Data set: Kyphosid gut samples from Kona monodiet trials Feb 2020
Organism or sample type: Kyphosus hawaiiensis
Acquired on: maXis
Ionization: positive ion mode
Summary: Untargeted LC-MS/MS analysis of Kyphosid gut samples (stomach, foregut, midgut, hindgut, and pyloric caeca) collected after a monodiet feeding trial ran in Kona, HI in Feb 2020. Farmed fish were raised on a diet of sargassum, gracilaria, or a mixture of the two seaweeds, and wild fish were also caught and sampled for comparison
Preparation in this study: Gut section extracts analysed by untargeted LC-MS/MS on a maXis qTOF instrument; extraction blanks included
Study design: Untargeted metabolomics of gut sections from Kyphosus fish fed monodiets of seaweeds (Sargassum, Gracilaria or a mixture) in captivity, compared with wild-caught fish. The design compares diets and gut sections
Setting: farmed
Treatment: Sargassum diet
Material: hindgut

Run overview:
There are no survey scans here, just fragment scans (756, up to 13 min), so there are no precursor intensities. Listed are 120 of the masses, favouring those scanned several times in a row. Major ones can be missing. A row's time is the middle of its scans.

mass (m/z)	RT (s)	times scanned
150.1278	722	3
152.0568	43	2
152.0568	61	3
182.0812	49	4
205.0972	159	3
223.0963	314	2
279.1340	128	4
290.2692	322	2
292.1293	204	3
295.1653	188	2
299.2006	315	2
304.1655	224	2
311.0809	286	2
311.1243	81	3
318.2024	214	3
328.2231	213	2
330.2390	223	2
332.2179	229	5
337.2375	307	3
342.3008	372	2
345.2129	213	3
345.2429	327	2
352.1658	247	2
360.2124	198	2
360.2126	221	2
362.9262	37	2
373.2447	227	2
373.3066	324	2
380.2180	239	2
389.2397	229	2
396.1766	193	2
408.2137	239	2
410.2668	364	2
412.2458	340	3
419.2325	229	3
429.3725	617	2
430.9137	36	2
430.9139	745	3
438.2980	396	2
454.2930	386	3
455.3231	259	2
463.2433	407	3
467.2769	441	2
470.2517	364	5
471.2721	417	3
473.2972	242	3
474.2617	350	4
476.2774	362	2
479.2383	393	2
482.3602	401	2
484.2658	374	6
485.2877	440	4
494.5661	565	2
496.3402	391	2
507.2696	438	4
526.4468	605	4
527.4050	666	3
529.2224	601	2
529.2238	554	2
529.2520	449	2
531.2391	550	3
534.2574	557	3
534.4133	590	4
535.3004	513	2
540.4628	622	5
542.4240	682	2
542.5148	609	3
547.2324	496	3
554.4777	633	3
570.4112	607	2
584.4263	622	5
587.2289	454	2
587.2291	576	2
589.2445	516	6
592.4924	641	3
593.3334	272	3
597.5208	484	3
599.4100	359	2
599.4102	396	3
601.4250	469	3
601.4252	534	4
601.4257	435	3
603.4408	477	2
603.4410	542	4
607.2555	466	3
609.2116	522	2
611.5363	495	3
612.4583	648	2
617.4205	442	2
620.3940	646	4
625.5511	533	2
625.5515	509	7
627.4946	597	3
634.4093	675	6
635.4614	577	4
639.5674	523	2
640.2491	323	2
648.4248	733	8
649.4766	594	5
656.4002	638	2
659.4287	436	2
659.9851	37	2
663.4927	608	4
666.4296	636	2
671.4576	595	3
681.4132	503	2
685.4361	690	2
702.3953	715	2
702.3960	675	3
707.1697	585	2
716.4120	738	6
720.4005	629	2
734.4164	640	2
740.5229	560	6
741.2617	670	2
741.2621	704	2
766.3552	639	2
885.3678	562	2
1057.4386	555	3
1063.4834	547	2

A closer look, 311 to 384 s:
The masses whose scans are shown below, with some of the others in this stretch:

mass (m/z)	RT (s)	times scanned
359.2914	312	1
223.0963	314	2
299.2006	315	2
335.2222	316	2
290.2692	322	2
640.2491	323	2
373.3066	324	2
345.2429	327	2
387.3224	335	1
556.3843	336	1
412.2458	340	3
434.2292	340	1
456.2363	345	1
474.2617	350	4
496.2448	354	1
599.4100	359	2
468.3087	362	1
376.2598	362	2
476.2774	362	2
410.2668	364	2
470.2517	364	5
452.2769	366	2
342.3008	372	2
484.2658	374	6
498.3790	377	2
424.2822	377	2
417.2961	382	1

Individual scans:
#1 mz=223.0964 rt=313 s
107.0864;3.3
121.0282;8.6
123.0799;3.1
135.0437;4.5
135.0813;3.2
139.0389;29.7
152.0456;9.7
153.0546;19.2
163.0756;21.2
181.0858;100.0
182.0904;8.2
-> Ion formula C12H15O4+; adduct and structure open. Likely class: Fatty Acyls.
Annotated peaks: 181.0858: C10H13O3+ loss of C2H2O | 163.0756: C10H11O2+ loss of C2H4O2 | 153.0546: C8H9O3+ loss of C4H6O | 139.0389: C7H7O3+ loss of C5H8O | 135.0437: C8H7O2+ loss of C4H8O2 | 121.0282: C7H5O2+ loss of C5H10O2

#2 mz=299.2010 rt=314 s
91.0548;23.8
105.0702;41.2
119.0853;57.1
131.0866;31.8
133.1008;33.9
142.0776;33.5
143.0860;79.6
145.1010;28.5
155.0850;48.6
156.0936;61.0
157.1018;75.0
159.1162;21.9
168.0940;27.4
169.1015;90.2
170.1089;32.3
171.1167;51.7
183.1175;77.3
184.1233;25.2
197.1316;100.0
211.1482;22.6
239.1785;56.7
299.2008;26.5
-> Ion formula C20H27O2+; adduct and structure open.
Annotated peaks: 299.2008: C20H27O2+ (precursor) | 211.1482: C16H19+ loss of C4H8O2 | 183.1175: C14H15+ loss of C6H12O2 | 171.1167: C13H15+ loss of C7H12O2 | 170.1089: C13H14+• | 169.1015: C13H13+ loss of C7H14O2 | 168.0940: C13H12+• | 157.1018: C12H13+ loss of C8H14O2 | 156.0936: C12H12+• | 155.0850: C12H11+ loss of C8H16O2 | 145.1010: C11H13+ loss of C9H14O2 | 143.0860: C11H11+ loss of C9H16O2 | 142.0776: C11H10+• | 133.1008: C10H13+ loss of C10H14O2 | 131.0866: C10H11+ loss of C10H16O2 | 119.0853: C9H11+ loss of C11H16O2 | 105.0702: C8H9+ loss of C12H18O2 | 91.0548: C7H7+

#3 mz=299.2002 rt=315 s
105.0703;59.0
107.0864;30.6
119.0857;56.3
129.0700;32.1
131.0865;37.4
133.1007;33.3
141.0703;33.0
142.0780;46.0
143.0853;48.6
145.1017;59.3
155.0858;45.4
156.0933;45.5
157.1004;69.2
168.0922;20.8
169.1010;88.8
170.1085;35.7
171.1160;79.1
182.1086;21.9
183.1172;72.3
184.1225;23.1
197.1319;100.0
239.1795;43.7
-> Ion formula C20H27O2+; adduct and structure open.
Annotated peaks: 239.1795: C18H23+ loss of C2H4O2 | 183.1172: C14H15+ loss of C6H12O2 | 182.1086: C14H14+• | 170.1085: C13H14+• | 169.1010: C13H13+ loss of C7H14O2 | 156.0933: C12H12+• | 155.0858: C12H11+ loss of C8H16O2 | 145.1017: C11H13+ loss of C9H14O2 | 143.0853: C11H11+ loss of C9H16O2 | 142.0780: C11H10+• | 141.0703: C11H9+ loss of C9H18O2 | 133.1007: C10H13+ loss of C10H14O2 | 131.0865: C10H11+ loss of C10H16O2 | 129.0700: C10H9+ loss of C10H18O2 | 119.0857: C9H11+ loss of C11H16O2 | 107.0864: C8H11+ loss of C12H16O2 | 105.0703: C8H9+ loss of C12H18O2

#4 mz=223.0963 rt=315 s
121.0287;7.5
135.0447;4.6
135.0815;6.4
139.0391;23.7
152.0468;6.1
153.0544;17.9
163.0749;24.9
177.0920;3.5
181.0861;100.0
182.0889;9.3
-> Ion formula C12H15O4+; adduct and structure open. Likely class: Fatty Acyls.
Annotated peaks: 181.0861: C10H13O3+ loss of C2H2O | 163.0749: C10H11O2+ loss of C2H4O2 | 153.0544: C8H9O3+ loss of C4H6O | 139.0391: C7H7O3+ loss of C5H8O | 135.0815: C9H11O+ loss of C3H4O3 | 135.0447: C8H7O2+ loss of C4H8O2 | 121.0287: C7H5O2+ loss of C5H10O2

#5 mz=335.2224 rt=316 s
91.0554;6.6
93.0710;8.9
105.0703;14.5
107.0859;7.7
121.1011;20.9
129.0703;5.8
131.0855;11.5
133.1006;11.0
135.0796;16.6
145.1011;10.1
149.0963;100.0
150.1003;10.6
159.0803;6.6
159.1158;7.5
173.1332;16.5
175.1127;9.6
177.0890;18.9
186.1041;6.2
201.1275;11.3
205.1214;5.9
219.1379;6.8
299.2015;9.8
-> Ion formula C20H31O4+; adduct and structure open.
Annotated peaks: 299.2015: C20H27O2+ loss of 2 H2O | 219.1379: C14H19O2+ loss of C6H12O2 | 201.1275: C14H17O+ loss of C6H14O3 | 175.1127: C12H15O+ loss of C8H16O3 | 173.1332: C13H17+ loss of C7H14O4 | 159.0803: C11H11O+ loss of C9H20O3 | 149.0963: C10H13O+ loss of C10H18O3 | 145.1011: C11H13+ loss of C9H18O4 | 133.1006: C10H13+ | 131.0855: C10H11+ | 129.0703: C10H9+ | 121.1011: C9H13+ | 107.0859: C8H11+ | 105.0703: C8H9+ | 93.0710: C7H9+ | 91.0554: C7H7+

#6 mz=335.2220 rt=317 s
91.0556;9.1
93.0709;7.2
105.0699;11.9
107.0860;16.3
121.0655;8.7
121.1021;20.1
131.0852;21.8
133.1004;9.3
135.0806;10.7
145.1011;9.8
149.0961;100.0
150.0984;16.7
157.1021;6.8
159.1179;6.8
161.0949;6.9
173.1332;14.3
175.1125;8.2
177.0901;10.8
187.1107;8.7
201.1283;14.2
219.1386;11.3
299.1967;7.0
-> Ion C20H31O4+, likely [M+H]+ of C20H30O4; structure open.
Annotated peaks: 219.1386: C14H19O2+ loss of C6H12O2 | 201.1283: C14H17O+ loss of C6H14O3 | 175.1125: C12H15O+ loss of C8H16O3 | 173.1332: C13H17+ loss of C7H14O4 | 159.1179: C12H15+ loss of C8H16O4 | 157.1021: C12H13+ loss of C8H18O4 | 149.0961: C10H13O+ loss of C10H18O3 | 145.1011: C11H13+ loss of C9H18O4 | 135.0806: C9H11O+ | 131.0852: C10H11+ | 121.1021: C9H13+ | 121.0655: C8H9O+ | 107.0860: C8H11+ | 105.0699: C8H9+ | 93.0709: C7H9+

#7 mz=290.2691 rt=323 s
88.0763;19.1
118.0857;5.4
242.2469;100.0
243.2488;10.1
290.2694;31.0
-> Ion formula probably C16H36NO3+. The call may need more than this one scan.

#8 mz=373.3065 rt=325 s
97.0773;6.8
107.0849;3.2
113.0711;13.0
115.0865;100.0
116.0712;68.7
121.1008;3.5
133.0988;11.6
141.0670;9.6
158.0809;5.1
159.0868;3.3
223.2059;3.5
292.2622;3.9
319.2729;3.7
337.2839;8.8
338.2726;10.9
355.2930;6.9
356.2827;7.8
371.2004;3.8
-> Ion C20H41N2O4+, likely [M+H]+ of C20H40N2O4; structure open. Likely class: Carboxylic acids and derivatives.
Chance of each structure for C20H40N2O4 [M+H]+: 0.18 CCCCCCCCCCCCC(O)CC(=O)NC(CCCN)C(=O)O (in silico) | 0.82 something else
Annotated peaks: 158.0809: C7H12NO3+ | 141.0670: C6H9N2O2+ | 116.0712: C5H10NO2+ | 115.0865: C5H11N2O+ | 113.0711: C5H9N2O+

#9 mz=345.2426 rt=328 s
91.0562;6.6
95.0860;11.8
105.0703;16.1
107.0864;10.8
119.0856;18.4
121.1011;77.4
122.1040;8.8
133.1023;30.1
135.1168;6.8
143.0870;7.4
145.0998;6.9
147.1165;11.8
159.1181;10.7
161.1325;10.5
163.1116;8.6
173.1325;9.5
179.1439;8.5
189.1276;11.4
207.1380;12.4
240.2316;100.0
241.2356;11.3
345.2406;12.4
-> Ion formula C22H33O3+; adduct and structure open.
Annotated peaks: 345.2406: C22H33O3+ (precursor) | 207.1380: C13H19O2+ loss of C9H14O | 189.1276: C13H17O+ loss of C9H16O2 | 179.1439: C12H19O+ loss of C10H14O2 | 173.1325: C13H17+ loss of C9H16O3 | 163.1116: C11H15O+ loss of C11H18O2 | 161.1325: C12H17+ loss of C10H16O3 | 159.1181: C12H15+ loss of C10H18O3 | 147.1165: C11H15+ loss of C11H18O3 | 135.1168: C10H15+ | 133.1023: C10H13+ | 121.1011: C9H13+ | 119.0856: C9H11+ | 107.0864: C8H11+ | 105.0703: C8H9+ | 95.0860: C7H11+

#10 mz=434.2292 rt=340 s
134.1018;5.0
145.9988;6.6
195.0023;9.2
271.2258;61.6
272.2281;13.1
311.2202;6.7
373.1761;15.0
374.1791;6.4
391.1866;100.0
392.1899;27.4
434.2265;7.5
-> Probably LPE 13:0, C18H38NO7P, as [M+Na]+.
Annotated peaks: 434.2265: C18H38NNaO7P+ (precursor) | 391.1866: C16H33NaO7P+ loss of C2H5N | 373.1761: C16H31NaO6P+ loss of C2H7NO | 311.2202: C16H32NaO4+ loss of C2H6NO3P | 145.9988: C2H6NNaO3P+

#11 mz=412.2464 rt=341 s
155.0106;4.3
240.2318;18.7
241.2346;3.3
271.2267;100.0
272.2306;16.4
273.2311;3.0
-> Elutes with scan 10, and the two masses fit one molecule, C18H38NO7P, as [M+Na]+ there and [M+H]+ here. Lipid: LPE 13:0 (C18H38NO7P, [M+H]+).
Annotated peaks: 271.2267: C16H31O3+ loss of C2H8NO4P | 240.2318: C15H30NO+ loss of C3H9O6P | 155.0106: C3H8O5P+

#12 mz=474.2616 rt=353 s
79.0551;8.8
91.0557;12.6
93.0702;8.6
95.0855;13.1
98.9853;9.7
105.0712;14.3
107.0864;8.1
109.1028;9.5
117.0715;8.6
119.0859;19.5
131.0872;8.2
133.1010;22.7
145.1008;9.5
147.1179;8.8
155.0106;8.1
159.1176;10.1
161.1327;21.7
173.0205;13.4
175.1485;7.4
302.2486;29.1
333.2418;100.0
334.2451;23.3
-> [M+H]+ of LPE 18:4, C23H40NO7P (rule-based lipid annotation). Double-bond position and branching are not determined.
Annotated peaks: 302.2486: C20H32NO+ loss of C3H9O6P | 175.1485: C13H19+ | 173.0205: C3H10O6P+ | 161.1327: C12H17+ | 159.1176: C12H15+ | 155.0106: C3H8O5P+ | 147.1179: C11H15+ | 145.1008: C11H13+ | 133.1010: C10H13+ | 119.0859: C9H11+ | 107.0864: C8H11+ | 98.9853: H4O4P+ | 95.0855: C7H11+ | 93.0702: C7H9+ | 79.0551: C6H7+

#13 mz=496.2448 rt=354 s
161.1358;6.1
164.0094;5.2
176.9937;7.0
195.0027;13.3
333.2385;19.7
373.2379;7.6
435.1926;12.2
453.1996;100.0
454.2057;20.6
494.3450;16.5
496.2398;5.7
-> Appears at about the same time as scan 12, and together they fit one molecule, C23H40NO7P, as [M+H]+ there and [M+Na]+ here. So this ion is probably C23H40NNaO7P+.

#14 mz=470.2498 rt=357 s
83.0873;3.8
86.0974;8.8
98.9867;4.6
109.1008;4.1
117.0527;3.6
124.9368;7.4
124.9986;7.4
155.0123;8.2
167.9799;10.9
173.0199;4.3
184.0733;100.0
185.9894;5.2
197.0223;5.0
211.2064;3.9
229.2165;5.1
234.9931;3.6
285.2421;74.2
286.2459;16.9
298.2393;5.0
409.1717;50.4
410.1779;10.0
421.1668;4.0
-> Ion formula probably C20H41NO9P+. This scan alone may not settle the call.

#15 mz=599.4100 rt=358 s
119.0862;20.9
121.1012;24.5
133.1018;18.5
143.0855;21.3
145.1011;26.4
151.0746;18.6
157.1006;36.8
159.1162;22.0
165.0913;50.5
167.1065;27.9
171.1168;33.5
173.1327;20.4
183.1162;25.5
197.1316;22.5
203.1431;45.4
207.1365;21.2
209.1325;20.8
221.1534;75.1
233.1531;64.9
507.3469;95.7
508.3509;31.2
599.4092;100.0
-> Ion formula probably C40H55O4+.
Annotated peaks: 599.4092: C40H55O4+ (precursor) | 507.3469: C33H47O4+ loss of C7H8 | 221.1534: C14H21O2+ | 209.1325: C16H17+ | 203.1431: C14H19O+ | 173.1327: C13H17+ | 171.1168: C13H15+ | 167.1065: C10H15O2+ | 165.0913: C10H13O2+ | 145.1011: C11H13+ | 143.0855: C11H11+ | 133.1018: C10H13+ | 121.1012: C9H13+ | 119.0862: C9H11+

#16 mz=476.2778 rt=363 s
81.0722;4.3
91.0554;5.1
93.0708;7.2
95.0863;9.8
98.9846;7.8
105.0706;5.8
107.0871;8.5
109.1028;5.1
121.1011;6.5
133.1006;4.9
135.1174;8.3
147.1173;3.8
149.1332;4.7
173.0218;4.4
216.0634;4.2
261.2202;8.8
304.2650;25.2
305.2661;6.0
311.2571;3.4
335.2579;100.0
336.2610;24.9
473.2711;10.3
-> Lipid: LPE 18:3 (C23H42NO7P, [M+H]+).
Annotated peaks: 335.2579: C21H35O3+ loss of C2H8NO4P | 304.2650: C20H34NO+ loss of C3H9O6P | 216.0634: C5H15NO6P+ | 173.0218: C3H10O6P+ | 149.1332: C11H17+ | 135.1174: C10H15+ | 133.1006: C10H13+ | 121.1011: C9H13+ | 105.0706: C8H9+ | 98.9846: H4O4P+ | 95.0863: C7H11+ | 93.0708: C7H9+ | 91.0554: C7H7+

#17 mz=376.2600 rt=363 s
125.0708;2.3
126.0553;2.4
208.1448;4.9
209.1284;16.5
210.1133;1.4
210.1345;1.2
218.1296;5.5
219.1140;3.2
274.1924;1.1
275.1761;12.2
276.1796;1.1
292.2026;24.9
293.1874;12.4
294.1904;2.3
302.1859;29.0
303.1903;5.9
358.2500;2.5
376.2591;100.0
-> Ion formula C21H34N3O3+; adduct and structure open.
Annotated peaks: 376.2591: C21H34N3O3+ (precursor) | 358.2500: C21H32N3O2+ loss of H2O | 293.1874: C16H25N2O3+ loss of C5H9N | 292.2026: C16H26N3O2+ loss of C5H8O | 275.1761: C16H23N2O2+ loss of C5H11NO | 219.1140: C12H15N2O2+ loss of C9H19NO | 218.1296: C12H16N3O+ loss of C9H18O2 | 210.1133: C11H16NO3+ loss of C10H18N2 | 209.1284: C11H17N2O2+ loss of C10H17NO | 208.1448: C11H18N3O+ loss of C10H16O2 | 126.0553: C6H8NO2+ | 125.0708: C6H9N2O+

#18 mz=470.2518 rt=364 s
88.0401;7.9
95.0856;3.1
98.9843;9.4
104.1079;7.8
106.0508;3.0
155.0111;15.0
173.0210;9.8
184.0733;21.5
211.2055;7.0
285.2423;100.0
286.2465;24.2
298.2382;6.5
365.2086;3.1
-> Probably LPS 14:0, C20H40NO9P, as [M+H]+.
Annotated peaks: 298.2382: C17H32NO3+ loss of C3H9O6P | 285.2423: C17H33O3+ loss of C3H8NO6P | 211.2055: C14H27O+ | 184.0733: C5H15NO4P+ | 173.0210: C3H10O6P+ | 155.0111: C3H8O5P+ | 104.1079: C5H14NO+ | 98.9843: H4O4P+ | 88.0401: C3H6NO2+

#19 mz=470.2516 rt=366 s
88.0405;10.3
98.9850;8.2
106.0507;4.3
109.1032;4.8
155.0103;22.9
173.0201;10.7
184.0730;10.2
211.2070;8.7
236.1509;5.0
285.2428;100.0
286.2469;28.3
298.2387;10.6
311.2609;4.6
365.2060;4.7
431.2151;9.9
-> Probably LPS 14:0, C20H40NO9P, as [M+H]+.
Annotated peaks: 298.2387: C17H32NO3+ loss of C3H9O6P | 285.2428: C17H33O3+ loss of C3H8NO6P | 211.2070: C14H27O+ | 184.0730: C5H15NO4P+ | 155.0103: C3H8O5P+ | 106.0507: C3H8NO3+ | 98.9850: H4O4P+ | 88.0405: C3H6NO2+

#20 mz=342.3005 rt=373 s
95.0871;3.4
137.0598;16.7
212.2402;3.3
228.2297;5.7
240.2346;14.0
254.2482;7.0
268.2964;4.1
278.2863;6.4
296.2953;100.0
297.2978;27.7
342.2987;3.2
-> Ion C20H40NO3+, likely [M+H]+ of C20H39NO3; structure open. Likely class: Carboxylic acids and derivatives.
Annotated peaks: 342.2987: C20H40NO3+ (precursor) | 296.2953: C19H38NO+ loss of CH2O2 | 254.2482: C16H32NO+ loss of C4H8O2 | 137.0598: C8H9O2+

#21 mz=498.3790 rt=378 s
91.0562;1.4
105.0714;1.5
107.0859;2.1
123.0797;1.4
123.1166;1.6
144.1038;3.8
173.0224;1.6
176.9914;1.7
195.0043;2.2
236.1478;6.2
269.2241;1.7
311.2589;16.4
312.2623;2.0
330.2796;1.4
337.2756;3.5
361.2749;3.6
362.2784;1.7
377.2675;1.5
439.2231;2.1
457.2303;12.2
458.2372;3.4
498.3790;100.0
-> Ion formula probably C28H52NO6+.

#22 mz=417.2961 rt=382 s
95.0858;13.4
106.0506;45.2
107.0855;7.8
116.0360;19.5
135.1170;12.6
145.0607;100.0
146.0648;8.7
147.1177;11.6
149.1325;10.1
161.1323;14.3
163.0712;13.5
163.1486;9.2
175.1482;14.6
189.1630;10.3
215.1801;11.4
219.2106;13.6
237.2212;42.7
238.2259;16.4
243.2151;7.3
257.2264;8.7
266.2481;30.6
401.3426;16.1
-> Ion C21H41N2O6+, likely [M+H]+ of C21H40N2O6; structure open. Likely class: Carboxylic acids and derivatives.
Chance of each structure for C21H40N2O6 [M+H]+: 0.13 CCCCCCCCCCCCCC(O)CC(=O)NCC(=O)NC(CO)C(=O)O (in silico) | 0.07 CC(C)CCCCCCCCCCC(O)CC(=O)NCC(=O)NC(CO)C(=O)O (in silico) | 0.80 something else
Annotated peaks: 266.2481: C17H32NO+ loss of C4H9NO5 | 257.2264: C19H29+ | 237.2212: C16H29O+ loss of C5H12N2O5 | 219.2106: C16H27+ loss of C5H14N2O6 | 215.1801: C16H23+ | 175.1482: C13H19+ | 163.1486: C12H19+ | 163.0712: C5H11N2O4+ | 161.1323: C12H17+ | 149.1325: C11H17+ | 147.1177: C11H15+ | 145.0607: C5H9N2O3+ | 135.1170: C10H15+ | 107.0855: C8H11+ | 106.0506: C3H8NO3+ | 95.0858: C7H11+

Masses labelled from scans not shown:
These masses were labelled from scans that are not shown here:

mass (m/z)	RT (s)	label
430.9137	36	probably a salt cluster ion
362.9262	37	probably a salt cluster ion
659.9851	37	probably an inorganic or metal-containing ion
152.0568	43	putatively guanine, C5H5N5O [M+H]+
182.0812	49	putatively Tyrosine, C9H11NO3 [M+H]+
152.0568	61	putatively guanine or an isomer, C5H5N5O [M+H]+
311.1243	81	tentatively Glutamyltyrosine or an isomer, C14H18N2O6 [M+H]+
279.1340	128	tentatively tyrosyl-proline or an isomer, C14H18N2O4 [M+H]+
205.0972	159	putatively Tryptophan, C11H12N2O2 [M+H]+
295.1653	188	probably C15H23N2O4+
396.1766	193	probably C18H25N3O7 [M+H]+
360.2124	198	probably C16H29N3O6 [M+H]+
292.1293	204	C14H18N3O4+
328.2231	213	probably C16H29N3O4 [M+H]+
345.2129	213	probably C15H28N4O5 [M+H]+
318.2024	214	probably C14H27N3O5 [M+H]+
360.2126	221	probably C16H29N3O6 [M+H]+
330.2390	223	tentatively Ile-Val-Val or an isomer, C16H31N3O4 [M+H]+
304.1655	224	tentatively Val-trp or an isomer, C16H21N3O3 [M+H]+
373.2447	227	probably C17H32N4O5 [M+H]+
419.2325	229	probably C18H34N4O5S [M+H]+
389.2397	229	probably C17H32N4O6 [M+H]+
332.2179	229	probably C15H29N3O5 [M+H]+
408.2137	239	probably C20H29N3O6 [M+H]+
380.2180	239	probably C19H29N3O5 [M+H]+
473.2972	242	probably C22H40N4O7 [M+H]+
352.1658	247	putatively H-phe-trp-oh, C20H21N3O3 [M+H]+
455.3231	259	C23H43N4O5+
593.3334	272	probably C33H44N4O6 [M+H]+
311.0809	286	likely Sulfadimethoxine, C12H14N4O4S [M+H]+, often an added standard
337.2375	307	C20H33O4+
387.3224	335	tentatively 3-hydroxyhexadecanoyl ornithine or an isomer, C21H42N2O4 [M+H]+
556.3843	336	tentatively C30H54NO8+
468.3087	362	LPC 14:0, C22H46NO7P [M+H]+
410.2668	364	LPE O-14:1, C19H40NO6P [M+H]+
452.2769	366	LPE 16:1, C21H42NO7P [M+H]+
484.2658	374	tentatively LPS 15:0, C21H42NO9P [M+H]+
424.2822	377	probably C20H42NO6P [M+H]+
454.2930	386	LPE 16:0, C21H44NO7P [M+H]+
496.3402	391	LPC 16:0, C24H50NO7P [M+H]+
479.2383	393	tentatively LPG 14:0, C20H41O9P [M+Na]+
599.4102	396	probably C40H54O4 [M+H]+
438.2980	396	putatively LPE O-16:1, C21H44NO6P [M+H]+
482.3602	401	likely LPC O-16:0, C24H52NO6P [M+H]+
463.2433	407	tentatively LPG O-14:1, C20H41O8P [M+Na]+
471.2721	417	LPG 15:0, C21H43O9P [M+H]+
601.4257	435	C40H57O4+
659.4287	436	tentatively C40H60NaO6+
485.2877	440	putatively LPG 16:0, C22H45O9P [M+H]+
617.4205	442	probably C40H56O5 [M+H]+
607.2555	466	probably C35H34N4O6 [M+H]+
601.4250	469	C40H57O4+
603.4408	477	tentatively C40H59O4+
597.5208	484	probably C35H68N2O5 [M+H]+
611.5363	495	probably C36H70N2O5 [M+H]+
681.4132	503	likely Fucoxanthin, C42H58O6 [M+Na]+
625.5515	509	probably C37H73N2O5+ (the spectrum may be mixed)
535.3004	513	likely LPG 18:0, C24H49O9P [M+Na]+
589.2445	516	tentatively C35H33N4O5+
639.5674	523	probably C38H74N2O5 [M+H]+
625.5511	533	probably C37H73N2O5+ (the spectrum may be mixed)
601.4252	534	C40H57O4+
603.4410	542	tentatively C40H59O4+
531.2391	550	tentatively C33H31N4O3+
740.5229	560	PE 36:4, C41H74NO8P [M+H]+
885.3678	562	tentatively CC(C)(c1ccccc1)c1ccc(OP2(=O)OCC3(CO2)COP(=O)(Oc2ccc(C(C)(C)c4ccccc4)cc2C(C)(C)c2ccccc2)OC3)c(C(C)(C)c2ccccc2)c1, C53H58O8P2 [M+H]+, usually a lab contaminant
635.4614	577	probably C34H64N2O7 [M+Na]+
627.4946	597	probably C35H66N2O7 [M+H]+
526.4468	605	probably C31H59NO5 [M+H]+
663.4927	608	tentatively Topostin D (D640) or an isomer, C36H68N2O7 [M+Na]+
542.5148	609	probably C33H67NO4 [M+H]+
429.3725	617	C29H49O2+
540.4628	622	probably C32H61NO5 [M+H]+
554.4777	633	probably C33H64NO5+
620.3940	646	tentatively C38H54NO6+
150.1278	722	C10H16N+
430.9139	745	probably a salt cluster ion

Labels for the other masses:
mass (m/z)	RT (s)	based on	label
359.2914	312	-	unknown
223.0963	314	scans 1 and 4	C12H15O4+
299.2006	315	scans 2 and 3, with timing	probably [M+H-2H2O]+ of the molecule that gives 335.2222 (C20H30O4)
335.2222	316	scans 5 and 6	probably C20H30O4 [M+H]+
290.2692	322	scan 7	tentatively C16H36NO3+
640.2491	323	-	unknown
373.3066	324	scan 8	probably C20H40N2O4 [M+H]+
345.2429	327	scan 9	C22H33O3+
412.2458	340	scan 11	LPE 13:0, C18H38NO7P [M+H]+
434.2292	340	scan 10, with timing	probably [M+Na]+ of the molecule that gives 412.2458 (LPE 13:0)
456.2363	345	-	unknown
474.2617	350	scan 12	LPE 18:4, C23H40NO7P [M+H]+
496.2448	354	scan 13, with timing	probably [M+Na]+ of the molecule that gives 474.2617 (LPE 18:4)
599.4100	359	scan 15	tentatively C40H55O4+
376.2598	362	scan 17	C21H34N3O3+
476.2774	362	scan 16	LPE 18:3, C23H42NO7P [M+H]+
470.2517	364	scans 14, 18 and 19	likely LPS 14:0, C20H40NO9P [M+H]+
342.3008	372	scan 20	probably C20H39NO3 [M+H]+
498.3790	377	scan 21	tentatively C28H52NO6+
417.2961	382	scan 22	probably C21H40N2O6 [M+H]+
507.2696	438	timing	probably [M+Na]+ of the molecule that gives 485.2877 (putatively LPG 16:0)
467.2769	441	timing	probably [M+H-H2O]+ of the molecule that gives 485.2877 (putatively LPG 16:0)
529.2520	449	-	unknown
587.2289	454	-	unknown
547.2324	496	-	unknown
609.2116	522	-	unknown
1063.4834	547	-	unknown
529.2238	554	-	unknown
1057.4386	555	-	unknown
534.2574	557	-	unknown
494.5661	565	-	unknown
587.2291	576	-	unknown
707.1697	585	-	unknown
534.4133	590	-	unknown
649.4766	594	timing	probably [M+Na]+ of the molecule that gives 627.4946 (C35H66N2O7)
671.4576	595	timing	probably [M+2Na-H]+ of the molecule that gives 627.4946 (C35H66N2O7)
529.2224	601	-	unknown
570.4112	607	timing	probably [M+2Na-H]+ of the molecule that gives 526.4468 (C31H59NO5)
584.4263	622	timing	probably [M+2Na-H]+ of the molecule that gives 540.4628 (C32H61NO5)
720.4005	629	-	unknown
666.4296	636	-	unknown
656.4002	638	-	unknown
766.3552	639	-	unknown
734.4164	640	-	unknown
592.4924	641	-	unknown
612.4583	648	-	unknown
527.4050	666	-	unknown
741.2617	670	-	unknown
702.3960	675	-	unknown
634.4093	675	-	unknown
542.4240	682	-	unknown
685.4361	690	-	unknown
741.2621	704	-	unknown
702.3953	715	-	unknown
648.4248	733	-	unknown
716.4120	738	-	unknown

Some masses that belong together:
- At 316 s, 2 masses probably come from one molecule, C20H30O4: 335.2222 [M+H]+ and 299.2006 [M+H-2H2O]+.
- At 340 s, 2 masses probably come from one molecule, LPE 13:0 (C18H38NO7P): 412.2458 [M+H]+ and 434.2292 [M+Na]+.
- At 350 s, 2 masses probably come from one molecule, LPE 18:4 (C23H40NO7P): 474.2617 [M+H]+ and 496.2448 [M+Na]+.
- At 440 s, 3 masses probably come from one molecule, putatively LPG 16:0 (C22H45O9P): 485.2877 [M+H]+, 507.2696 [M+Na]+ and 467.2769 [M+H-H2O]+.
- At 597 s, 3 masses probably come from one molecule, C35H66N2O7: 627.4946 [M+H]+, 649.4766 [M+Na]+ and 671.4576 [M+2Na-H]+.
- At 605 s, 2 masses probably come from one molecule, C31H59NO5: 526.4468 [M+H]+ and 570.4112 [M+2Na-H]+.
- At 622 s, 2 masses probably come from one molecule, C32H61NO5: 540.4628 [M+H]+ and 584.4263 [M+2Na-H]+.